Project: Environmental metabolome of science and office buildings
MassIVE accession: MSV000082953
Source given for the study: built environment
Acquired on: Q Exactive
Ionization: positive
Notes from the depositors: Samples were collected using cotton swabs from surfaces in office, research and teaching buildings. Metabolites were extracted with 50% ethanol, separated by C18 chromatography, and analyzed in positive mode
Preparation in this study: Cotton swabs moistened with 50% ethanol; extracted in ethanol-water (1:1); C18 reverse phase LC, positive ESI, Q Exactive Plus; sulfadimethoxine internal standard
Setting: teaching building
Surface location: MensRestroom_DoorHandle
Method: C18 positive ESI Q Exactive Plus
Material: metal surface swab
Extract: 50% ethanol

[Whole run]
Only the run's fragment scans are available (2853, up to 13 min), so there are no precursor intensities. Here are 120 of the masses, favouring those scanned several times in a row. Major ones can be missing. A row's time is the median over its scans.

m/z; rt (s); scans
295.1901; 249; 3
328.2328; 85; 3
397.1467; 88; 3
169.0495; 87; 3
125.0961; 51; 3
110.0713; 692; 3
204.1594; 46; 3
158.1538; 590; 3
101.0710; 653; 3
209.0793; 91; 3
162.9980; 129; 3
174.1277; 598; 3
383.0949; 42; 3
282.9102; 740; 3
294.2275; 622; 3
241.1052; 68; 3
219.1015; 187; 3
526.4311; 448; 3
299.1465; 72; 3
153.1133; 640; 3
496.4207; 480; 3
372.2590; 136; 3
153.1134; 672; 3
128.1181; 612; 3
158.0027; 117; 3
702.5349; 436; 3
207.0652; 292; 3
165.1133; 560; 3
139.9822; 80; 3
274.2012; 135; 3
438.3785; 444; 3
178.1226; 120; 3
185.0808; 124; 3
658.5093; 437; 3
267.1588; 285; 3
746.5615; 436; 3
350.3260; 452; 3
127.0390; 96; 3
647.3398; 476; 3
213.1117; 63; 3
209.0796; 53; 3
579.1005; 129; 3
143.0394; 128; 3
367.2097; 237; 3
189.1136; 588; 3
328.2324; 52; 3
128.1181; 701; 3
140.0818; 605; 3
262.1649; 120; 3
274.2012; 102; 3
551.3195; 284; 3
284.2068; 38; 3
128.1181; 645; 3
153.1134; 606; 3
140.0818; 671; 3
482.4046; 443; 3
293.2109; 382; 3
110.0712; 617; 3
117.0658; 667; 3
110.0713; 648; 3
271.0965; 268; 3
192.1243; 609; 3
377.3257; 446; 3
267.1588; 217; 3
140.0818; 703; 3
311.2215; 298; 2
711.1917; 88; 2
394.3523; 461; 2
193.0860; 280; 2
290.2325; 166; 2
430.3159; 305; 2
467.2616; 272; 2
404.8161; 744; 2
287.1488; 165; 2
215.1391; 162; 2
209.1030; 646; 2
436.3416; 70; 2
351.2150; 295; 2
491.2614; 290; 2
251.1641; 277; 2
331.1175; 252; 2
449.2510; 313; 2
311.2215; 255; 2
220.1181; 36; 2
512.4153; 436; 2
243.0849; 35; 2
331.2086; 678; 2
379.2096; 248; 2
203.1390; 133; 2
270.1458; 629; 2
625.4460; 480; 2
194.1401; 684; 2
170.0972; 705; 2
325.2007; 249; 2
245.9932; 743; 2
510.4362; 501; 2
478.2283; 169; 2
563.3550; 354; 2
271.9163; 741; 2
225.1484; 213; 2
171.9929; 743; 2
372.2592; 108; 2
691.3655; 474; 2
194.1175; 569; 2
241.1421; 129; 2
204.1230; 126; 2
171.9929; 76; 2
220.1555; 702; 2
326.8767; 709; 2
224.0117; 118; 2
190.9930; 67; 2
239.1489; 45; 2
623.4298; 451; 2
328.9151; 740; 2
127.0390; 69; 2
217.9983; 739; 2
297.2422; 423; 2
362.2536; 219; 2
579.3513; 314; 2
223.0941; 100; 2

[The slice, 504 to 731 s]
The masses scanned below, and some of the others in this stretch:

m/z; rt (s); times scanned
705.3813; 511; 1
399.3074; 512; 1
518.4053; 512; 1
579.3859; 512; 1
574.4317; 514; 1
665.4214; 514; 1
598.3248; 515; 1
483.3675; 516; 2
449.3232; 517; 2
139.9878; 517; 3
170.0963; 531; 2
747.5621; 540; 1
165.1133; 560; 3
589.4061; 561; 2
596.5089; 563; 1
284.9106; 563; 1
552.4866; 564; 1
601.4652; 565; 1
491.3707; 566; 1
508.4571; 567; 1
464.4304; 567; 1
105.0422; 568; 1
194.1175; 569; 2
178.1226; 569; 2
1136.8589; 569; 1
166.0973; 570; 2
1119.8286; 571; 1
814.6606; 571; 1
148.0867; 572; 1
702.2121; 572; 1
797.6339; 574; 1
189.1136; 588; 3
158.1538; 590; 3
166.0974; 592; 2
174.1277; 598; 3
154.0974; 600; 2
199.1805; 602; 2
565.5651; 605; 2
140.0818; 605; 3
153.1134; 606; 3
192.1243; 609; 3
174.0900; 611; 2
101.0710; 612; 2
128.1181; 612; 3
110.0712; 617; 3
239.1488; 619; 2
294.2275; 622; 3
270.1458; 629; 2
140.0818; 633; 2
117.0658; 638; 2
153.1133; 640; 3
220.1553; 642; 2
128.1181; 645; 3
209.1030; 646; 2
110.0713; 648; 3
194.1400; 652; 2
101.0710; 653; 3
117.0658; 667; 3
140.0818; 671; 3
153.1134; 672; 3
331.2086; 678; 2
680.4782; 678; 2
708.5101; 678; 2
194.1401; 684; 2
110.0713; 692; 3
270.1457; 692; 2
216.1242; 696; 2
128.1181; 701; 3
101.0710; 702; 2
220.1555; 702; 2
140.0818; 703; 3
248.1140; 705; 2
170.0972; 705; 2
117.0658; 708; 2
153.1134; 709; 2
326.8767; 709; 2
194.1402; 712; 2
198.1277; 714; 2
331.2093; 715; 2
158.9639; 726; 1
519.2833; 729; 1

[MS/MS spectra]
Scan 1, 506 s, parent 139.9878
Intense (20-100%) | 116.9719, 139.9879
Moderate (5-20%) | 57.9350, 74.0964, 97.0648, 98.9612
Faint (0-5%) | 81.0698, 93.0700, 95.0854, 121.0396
Reads as inorganic or metal-containing ion. Estimated probability 0.80.

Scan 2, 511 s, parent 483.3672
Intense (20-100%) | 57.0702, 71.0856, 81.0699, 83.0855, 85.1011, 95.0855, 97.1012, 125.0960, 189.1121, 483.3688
Tentative composition C28H51O6+. Possibly formed in the source. Estimated probability 0.70.
Peak assignments: m/z 57.0702 C4H9+ | m/z 71.0856 C5H11+ | m/z 81.0699 C6H9+ | m/z 83.0855 C6H11+ | m/z 85.1011 C6H13+ | m/z 95.0855 C7H11+ | m/z 97.1012 C7H13+ | m/z 125.0960 C8H13O+ | m/z 189.1121 C9H17O4+ | m/z 483.3688 precursor

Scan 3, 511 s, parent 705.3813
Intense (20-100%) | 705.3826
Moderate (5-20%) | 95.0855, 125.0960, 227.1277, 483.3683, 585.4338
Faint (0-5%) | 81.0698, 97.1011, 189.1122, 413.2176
By mass alone: 125.0960 C8H13O+, 97.1011 C7H13+, 95.0855 C7H11+, 81.0698 C6H9+. Tentative formulas, best first: C34H61N2O9S2+, score 0.30.

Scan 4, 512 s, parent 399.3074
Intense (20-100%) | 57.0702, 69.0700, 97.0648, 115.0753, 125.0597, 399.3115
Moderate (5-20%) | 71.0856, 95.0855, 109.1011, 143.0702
Tentative composition C23H43O5+. Estimated probability 0.74.
Peak assignments: m/z 57.0702 C4H9+ | m/z 69.0700 C5H9+ | m/z 71.0856 C5H11+ | m/z 95.0855 C7H11+ | m/z 97.0648 C6H9O+ | m/z 109.1011 C8H13+ | m/z 115.0753 C6H11O2+ | m/z 125.0597 C7H9O2+ | m/z 143.0702 C7H11O3+ | m/z 399.3115 precursor

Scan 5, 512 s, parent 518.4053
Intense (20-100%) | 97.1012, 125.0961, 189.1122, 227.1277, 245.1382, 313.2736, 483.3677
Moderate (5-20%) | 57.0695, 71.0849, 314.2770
Tentative composition C28H56NO7+.
Peak assignments: m/z 57.0695 C4H9+ | m/z 71.0849 C5H11+ | m/z 97.1012 C7H13+ | m/z 125.0961 C8H13O+ | m/z 189.1122 C9H17O4+ | m/z 227.1277 C12H19O4+ | m/z 245.1382 C12H21O5+ | m/z 313.2736 C19H37O3+ | m/z 483.3677 C28H51O6+ (loss of H2O + NH3)

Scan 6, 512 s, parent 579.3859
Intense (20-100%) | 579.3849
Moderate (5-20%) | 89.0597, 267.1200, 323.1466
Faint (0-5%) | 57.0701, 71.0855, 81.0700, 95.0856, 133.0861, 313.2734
Tentative composition C31H56NaO8+.
Peak assignments: m/z 57.0701 C4H9+ | m/z 71.0855 C5H11+ | m/z 81.0700 C6H9+ | m/z 95.0856 C7H11+ | m/z 267.1200 C12H20NaO5+ | m/z 313.2734 C19H37O3+ | m/z 323.1466 C15H24NaO6+ | m/z 579.3849 precursor

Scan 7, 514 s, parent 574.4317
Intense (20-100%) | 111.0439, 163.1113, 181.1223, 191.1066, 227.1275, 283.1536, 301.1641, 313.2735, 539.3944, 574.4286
Tentative composition C31H60NO8+.
Peak assignments: m/z 111.0439 C6H7O2+ | m/z 163.1113 C11H15O+ | m/z 181.1223 C11H17O2+ | m/z 191.1066 C12H15O2+ | m/z 227.1275 C12H19O4+ | m/z 283.1536 C15H23O5+ | m/z 301.1641 C15H25O6+ | m/z 313.2735 C19H37O3+ | m/z 539.3944 C31H55O7+ (loss of H2O + NH3) | m/z 574.4286 precursor

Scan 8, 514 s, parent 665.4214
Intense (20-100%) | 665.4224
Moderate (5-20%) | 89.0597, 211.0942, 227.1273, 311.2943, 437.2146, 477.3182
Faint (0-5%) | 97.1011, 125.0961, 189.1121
Tentative composition C35H62NaO10+.
Peak assignments: m/z 97.1011 C7H13+ | m/z 125.0961 C8H13O+ | m/z 189.1121 C9H17O4+ | m/z 211.0942 C9H16NaO4+ | m/z 227.1273 C12H19O4+ | m/z 311.2943 C20H39O2+ | m/z 437.2146 C21H34NaO8+ | m/z 477.3182 C26H46NaO6+ | m/z 665.4224 precursor

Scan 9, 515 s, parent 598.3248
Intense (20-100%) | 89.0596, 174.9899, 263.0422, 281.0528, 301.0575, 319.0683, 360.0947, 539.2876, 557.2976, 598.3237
By mass alone: 89.0596 C4H9O2+. Possible markers: 89.0596 (polyethylene glycol unit).

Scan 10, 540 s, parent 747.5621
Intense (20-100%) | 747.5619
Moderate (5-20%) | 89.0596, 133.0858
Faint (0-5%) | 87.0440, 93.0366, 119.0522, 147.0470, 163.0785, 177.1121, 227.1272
By mass alone: 133.0858 C6H13O3+, 89.0596 C4H9O2+, 87.0440 C4H7O2+. Possible markers: 133.0858 (polyethylene glycol unit), 89.0596 (polyethylene glycol unit).

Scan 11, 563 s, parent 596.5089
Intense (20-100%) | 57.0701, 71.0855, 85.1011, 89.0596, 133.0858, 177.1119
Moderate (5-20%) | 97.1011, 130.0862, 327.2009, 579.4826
Tentatively CCCCCCCCCCCCCCCCCCOCCOCCOCCOCCOCCOCCOCCO or a related isomer (C32H66O8, [M+NH4]+). Estimated probability 0.51. Likely class: Organooxygen compounds.
Peak assignments: m/z 57.0701 C4H9+ | m/z 71.0855 C5H11+ | m/z 85.1011 C6H13+ | m/z 97.1011 C7H13+ | m/z 327.2009 C14H31O8+ | m/z 579.4826 C32H67O8+ (loss of NH3)

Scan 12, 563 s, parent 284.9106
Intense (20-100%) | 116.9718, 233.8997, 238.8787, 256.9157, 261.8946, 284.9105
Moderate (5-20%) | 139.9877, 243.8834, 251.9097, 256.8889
Reads as inorganic or metal-containing ion. Estimated probability 0.80.

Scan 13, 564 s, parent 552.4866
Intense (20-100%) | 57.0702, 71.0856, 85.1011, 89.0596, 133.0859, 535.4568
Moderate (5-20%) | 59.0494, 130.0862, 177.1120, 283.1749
By mass alone: 133.0859 C6H13O3+, 130.0862 C6H12NO2+, 89.0596 C4H9O2+, 85.1011 C6H13+, 71.0856 C5H11+, 59.0494 C3H7O+, 57.0702 C4H9+. Possible markers: 133.0859 (polyethylene glycol unit), 89.0596 (polyethylene glycol unit).

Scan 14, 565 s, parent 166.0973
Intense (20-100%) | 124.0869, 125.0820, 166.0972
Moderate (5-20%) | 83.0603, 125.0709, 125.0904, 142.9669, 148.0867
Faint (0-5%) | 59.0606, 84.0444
Likely formula C8H11N3O ([M+H]+, ion C8H12N3O+). Estimated probability 0.90.
Candidates for C8H11N3O [M+H]+, with the chance of each: N-(2,5-dimethylpyrimidin-4-yl)acetamide, CC(=O)Nc1nc(C)ncc1C (in silico) (0.09) | CC(=O)Nc1cnc(C)nc1C (in silico) (0.04) | CC(=O)Nc1nc(C)cnc1C (in silico) (0.04) | something else (0.83)
Peak assignments: m/z 83.0603 C4H7N2+ (loss of C4H5NO) | m/z 124.0869 C6H10N3+ (loss of C2H2O) | m/z 125.0709 C6H9N2O+ (loss of C2H3N) | m/z 148.0867 C8H10N3+ (loss of H2O) | m/z 166.0972 precursor

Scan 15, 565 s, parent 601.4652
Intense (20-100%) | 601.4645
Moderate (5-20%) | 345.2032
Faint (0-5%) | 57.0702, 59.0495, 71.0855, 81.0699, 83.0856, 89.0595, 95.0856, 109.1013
Elutes with scan 11, and together they fit one molecule, C32H66O8, as [M+NH4]+ there and [M+Na]+ here. So this ion is probably C32H66NaO8+.
Peak assignments: m/z 57.0702 C4H9+ | m/z 59.0495 C3H7O+ | m/z 71.0855 C5H11+ | m/z 81.0699 C6H9+ | m/z 83.0856 C6H11+ | m/z 95.0856 C7H11+ | m/z 109.1013 C8H13+ | m/z 601.4645 precursor

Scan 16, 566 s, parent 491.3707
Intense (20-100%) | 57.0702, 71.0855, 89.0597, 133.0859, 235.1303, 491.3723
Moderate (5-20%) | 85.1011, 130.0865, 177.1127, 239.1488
Likely formula C28H52O5 ([M+Na]+, ion C28H52NaO5+). A better scan would help confirm this. Estimated probability 0.92.
Peak assignments: m/z 57.0702 C4H9+ | m/z 71.0855 C5H11+ | m/z 85.1011 C6H13+ | m/z 235.1303 C12H20NaO3+ | m/z 491.3723 precursor

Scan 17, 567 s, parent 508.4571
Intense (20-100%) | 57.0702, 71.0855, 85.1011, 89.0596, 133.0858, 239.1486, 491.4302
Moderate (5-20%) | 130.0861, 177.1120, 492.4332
Tentatively 2-[2-[2-[2-(2-octadecoxyethoxy)ethoxy]ethoxy]ethoxy]ethanol, CCCCCCCCCCCCCCCCCCOCCOCCOCCOCCOCCO or a related isomer (C28H58O6, [M+NH4]+). Estimated probability 0.58. Likely class: Organooxygen compounds.
Peak assignments: m/z 57.0702 C4H9+ | m/z 71.0855 C5H11+ | m/z 85.1011 C6H13+ | m/z 239.1486 C10H23O6+ | m/z 491.4302 C28H59O6+ (loss of NH3)

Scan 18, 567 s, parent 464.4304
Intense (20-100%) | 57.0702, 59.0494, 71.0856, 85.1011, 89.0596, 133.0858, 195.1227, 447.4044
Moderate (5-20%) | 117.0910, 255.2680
Tentatively 2-[2-[2-(2-octadecoxyethoxy)ethoxy]ethoxy]ethanol, CCCCCCCCCCCCCCCCCCOCCOCCOCCOCCO or a related isomer (C26H54O5, [M+NH4]+). Estimated probability 0.52. Likely class: Organooxygen compounds.
Candidates for C26H54O5 [M+NH4]+, with the chance of each: 2-[2-[2-(2-octadecoxyethoxy)ethoxy]ethoxy]ethanol, CCCCCCCCCCCCCCCCCCOCCOCCOCCOCCO (0.42) | something else (0.58)
Peak assignments: m/z 57.0702 C4H9+ | m/z 59.0494 C3H7O+ | m/z 71.0856 C5H11+ | m/z 85.1011 C6H13+ | m/z 117.0910 C6H13O2+ | m/z 195.1227 C8H19O5+ | m/z 255.2680 C17H35O+ | m/z 447.4044 C26H55O5+ (loss of NH3)

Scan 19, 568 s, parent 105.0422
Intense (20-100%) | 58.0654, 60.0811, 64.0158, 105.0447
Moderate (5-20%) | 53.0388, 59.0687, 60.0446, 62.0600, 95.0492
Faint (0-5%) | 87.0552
By mass alone: 60.0446 C2H6NO+, 53.0388 C4H5+.

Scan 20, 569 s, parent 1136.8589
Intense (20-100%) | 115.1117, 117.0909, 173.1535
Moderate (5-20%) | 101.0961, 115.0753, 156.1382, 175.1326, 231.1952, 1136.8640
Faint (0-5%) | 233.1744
By mass alone: 173.1535 C10H21O2+, 156.1382 C9H18NO+, 117.0909 C6H13O2+, 115.1117 C7H15O+, 115.0753 C6H11O2+, 101.0961 C6H13O+.

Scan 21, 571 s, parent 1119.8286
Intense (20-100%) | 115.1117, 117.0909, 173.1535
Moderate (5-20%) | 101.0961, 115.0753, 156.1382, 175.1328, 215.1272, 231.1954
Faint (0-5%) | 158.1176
By mass alone: 173.1535 C10H21O2+, 156.1382 C9H18NO+, 117.0909 C6H13O2+, 115.1117 C7H15O+, 115.0753 C6H11O2+, 101.0961 C6H13O+.

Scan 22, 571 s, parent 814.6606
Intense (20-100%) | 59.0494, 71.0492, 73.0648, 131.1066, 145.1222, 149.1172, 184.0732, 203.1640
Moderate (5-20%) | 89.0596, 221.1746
Likely formula C43H88O12 ([M+NH4]+, ion C43H92NO12+). A better scan would help confirm this. Estimated probability 0.72.
Peak assignments: m/z 59.0494 C3H7O+ | m/z 71.0492 C4H7O+ | m/z 73.0648 C4H9O+ | m/z 131.1066 C7H15O2+ | m/z 145.1222 C8H17O2+ | m/z 149.1172 C7H17O3+ | m/z 203.1640 C11H23O3+ | m/z 221.1746 C11H25O4+

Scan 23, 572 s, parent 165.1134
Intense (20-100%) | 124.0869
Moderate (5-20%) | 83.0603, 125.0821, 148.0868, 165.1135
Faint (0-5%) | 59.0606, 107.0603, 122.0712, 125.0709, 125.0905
Composition C8H13N4+; not identified further. A better scan would help confirm this. Estimated probability 0.97.
Peak assignments: m/z 83.0603 C4H7N2+ (loss of C4H6N2) | m/z 124.0869 C6H10N3+ (loss of C2H3N) | m/z 125.0821 C5H9N4+ (loss of C3H4) | m/z 148.0868 C8H10N3+ (loss of NH3) | m/z 165.1135 precursor

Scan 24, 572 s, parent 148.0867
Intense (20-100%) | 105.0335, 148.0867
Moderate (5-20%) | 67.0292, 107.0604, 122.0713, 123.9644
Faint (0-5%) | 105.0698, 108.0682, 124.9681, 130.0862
Tentative composition C8H10N3+.

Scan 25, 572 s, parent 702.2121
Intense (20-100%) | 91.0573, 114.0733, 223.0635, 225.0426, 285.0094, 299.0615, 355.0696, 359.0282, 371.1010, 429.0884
Reads as siloxane background ion. Estimated probability 0.95.

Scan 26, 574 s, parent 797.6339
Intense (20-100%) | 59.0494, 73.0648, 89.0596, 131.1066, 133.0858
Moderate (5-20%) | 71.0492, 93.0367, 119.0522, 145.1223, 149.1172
Elutes with scan 22, and the two masses fit one molecule, C43H88O12, as [M+NH4]+ there and [M+H]+ here. The ion is then C43H89O12+.
Peak assignments: m/z 59.0494 C3H7O+ | m/z 71.0492 C4H7O+ | m/z 73.0648 C4H9O+ | m/z 131.1066 C7H15O2+ | m/z 145.1223 C8H17O2+ | m/z 149.1172 C7H17O3+

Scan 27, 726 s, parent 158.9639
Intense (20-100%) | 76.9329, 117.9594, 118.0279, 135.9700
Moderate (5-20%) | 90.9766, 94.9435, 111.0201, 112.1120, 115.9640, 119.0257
Reads as salt cluster ion. Estimated probability 0.80.

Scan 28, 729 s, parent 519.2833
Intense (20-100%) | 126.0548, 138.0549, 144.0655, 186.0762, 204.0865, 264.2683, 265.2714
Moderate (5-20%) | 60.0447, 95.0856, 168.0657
By mass alone: 168.0657 C8H10NO3+, 144.0655 C6H10NO3+, 138.0549 C7H8NO2+, 126.0548 C6H8NO2+, 95.0856 C7H11+, 60.0447 C2H6NO+.

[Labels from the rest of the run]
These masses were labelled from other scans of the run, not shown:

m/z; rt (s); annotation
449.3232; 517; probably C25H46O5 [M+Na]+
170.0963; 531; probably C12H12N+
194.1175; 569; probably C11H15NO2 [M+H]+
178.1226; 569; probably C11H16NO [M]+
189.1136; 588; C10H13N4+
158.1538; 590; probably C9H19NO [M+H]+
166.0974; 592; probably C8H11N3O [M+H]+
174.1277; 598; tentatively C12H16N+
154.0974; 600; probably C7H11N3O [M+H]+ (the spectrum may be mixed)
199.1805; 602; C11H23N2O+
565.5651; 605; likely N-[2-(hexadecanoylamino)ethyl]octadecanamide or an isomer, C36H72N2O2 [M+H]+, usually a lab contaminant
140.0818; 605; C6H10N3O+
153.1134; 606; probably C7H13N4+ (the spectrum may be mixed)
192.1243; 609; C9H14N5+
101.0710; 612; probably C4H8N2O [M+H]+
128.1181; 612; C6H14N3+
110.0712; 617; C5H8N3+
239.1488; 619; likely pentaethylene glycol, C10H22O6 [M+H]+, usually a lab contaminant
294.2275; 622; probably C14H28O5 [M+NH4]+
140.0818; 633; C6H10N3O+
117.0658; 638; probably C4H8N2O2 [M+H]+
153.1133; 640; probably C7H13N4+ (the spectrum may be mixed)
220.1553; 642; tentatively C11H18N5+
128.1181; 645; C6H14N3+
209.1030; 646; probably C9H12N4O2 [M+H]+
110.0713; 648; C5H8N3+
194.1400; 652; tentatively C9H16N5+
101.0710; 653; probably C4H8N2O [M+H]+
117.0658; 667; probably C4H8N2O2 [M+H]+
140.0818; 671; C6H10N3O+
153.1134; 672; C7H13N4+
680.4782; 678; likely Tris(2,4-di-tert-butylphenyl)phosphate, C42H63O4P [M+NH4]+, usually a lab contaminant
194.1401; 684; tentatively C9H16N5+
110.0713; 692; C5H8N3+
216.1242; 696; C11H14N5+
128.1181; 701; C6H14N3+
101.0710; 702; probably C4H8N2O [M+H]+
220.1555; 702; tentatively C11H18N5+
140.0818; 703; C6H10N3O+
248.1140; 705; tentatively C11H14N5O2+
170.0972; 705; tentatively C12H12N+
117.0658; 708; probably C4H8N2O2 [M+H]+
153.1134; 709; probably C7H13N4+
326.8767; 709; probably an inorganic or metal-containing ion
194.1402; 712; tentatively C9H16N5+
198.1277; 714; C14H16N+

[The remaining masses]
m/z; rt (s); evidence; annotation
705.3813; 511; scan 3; no label
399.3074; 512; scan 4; tentatively C23H43O5+
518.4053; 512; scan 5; tentatively C28H56NO7+
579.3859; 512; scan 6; tentatively C31H56NaO8+
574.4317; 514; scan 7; tentatively C31H60NO8+
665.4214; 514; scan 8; tentatively C35H62NaO10+
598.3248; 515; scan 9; no label
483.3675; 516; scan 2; tentatively C28H51O6+
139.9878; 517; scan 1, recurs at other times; probably an inorganic or metal-containing ion (perhaps background, or a peak's tail)
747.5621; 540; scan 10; no label
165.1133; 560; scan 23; probably C8H13N4+
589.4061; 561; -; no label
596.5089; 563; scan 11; tentatively CCCCCCCCCCCCCCCCCCOCCOCCOCCOCCOCCOCCOCCO or an isomer, C32H66O8 [M+NH4]+, usually a lab contaminant
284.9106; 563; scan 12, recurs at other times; probably an inorganic or metal-containing ion (perhaps background, or a peak's tail)
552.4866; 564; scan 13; no label
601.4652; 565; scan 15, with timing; probably [M+Na]+ of the molecule that gives 596.5089 (tentatively CCCCCCCCCCCCCCCCCCOCCOCCOCCOCCOCCOCCOCCO or an isomer), usually a lab contaminant
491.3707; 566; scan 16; probably C28H52O5 [M+Na]+
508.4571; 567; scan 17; tentatively 2-[2-[2-[2-(2-octadecoxyethoxy)ethoxy]ethoxy]ethoxy]ethanol or an isomer, C28H58O6 [M+NH4]+, usually a lab contaminant
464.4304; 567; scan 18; tentatively 2-[2-[2-(2-octadecoxyethoxy)ethoxy]ethoxy]ethanol or an isomer, C26H54O5 [M+NH4]+, usually a lab contaminant
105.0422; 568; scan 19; no label
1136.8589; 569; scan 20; no label
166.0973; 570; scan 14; probably C8H11N3O [M+H]+
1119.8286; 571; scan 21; no label
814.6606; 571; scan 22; probably C43H88O12 [M+NH4]+
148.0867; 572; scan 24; tentatively C8H10N3+
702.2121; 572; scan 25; probably a siloxane background ion
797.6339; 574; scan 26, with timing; probably [M+H]+ of the molecule that gives 814.6606 (C43H88O12)
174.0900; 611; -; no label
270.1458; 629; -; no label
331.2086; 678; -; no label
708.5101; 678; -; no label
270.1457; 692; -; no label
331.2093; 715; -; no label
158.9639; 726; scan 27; probably a salt cluster ion
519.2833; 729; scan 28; no label

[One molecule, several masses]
- At 563 s, 2 masses probably come from one molecule, tentatively CCCCCCCCCCCCCCCCCCOCCOCCOCCOCCOCCOCCOCCO or an isomer (C32H66O8), usually a lab contaminant: 596.5089 [M+NH4]+ and 601.4652 [M+Na]+.
- At 571 s, 2 masses probably come from one molecule, C43H88O12: 814.6606 [M+NH4]+ and 797.6339 [M+H]+.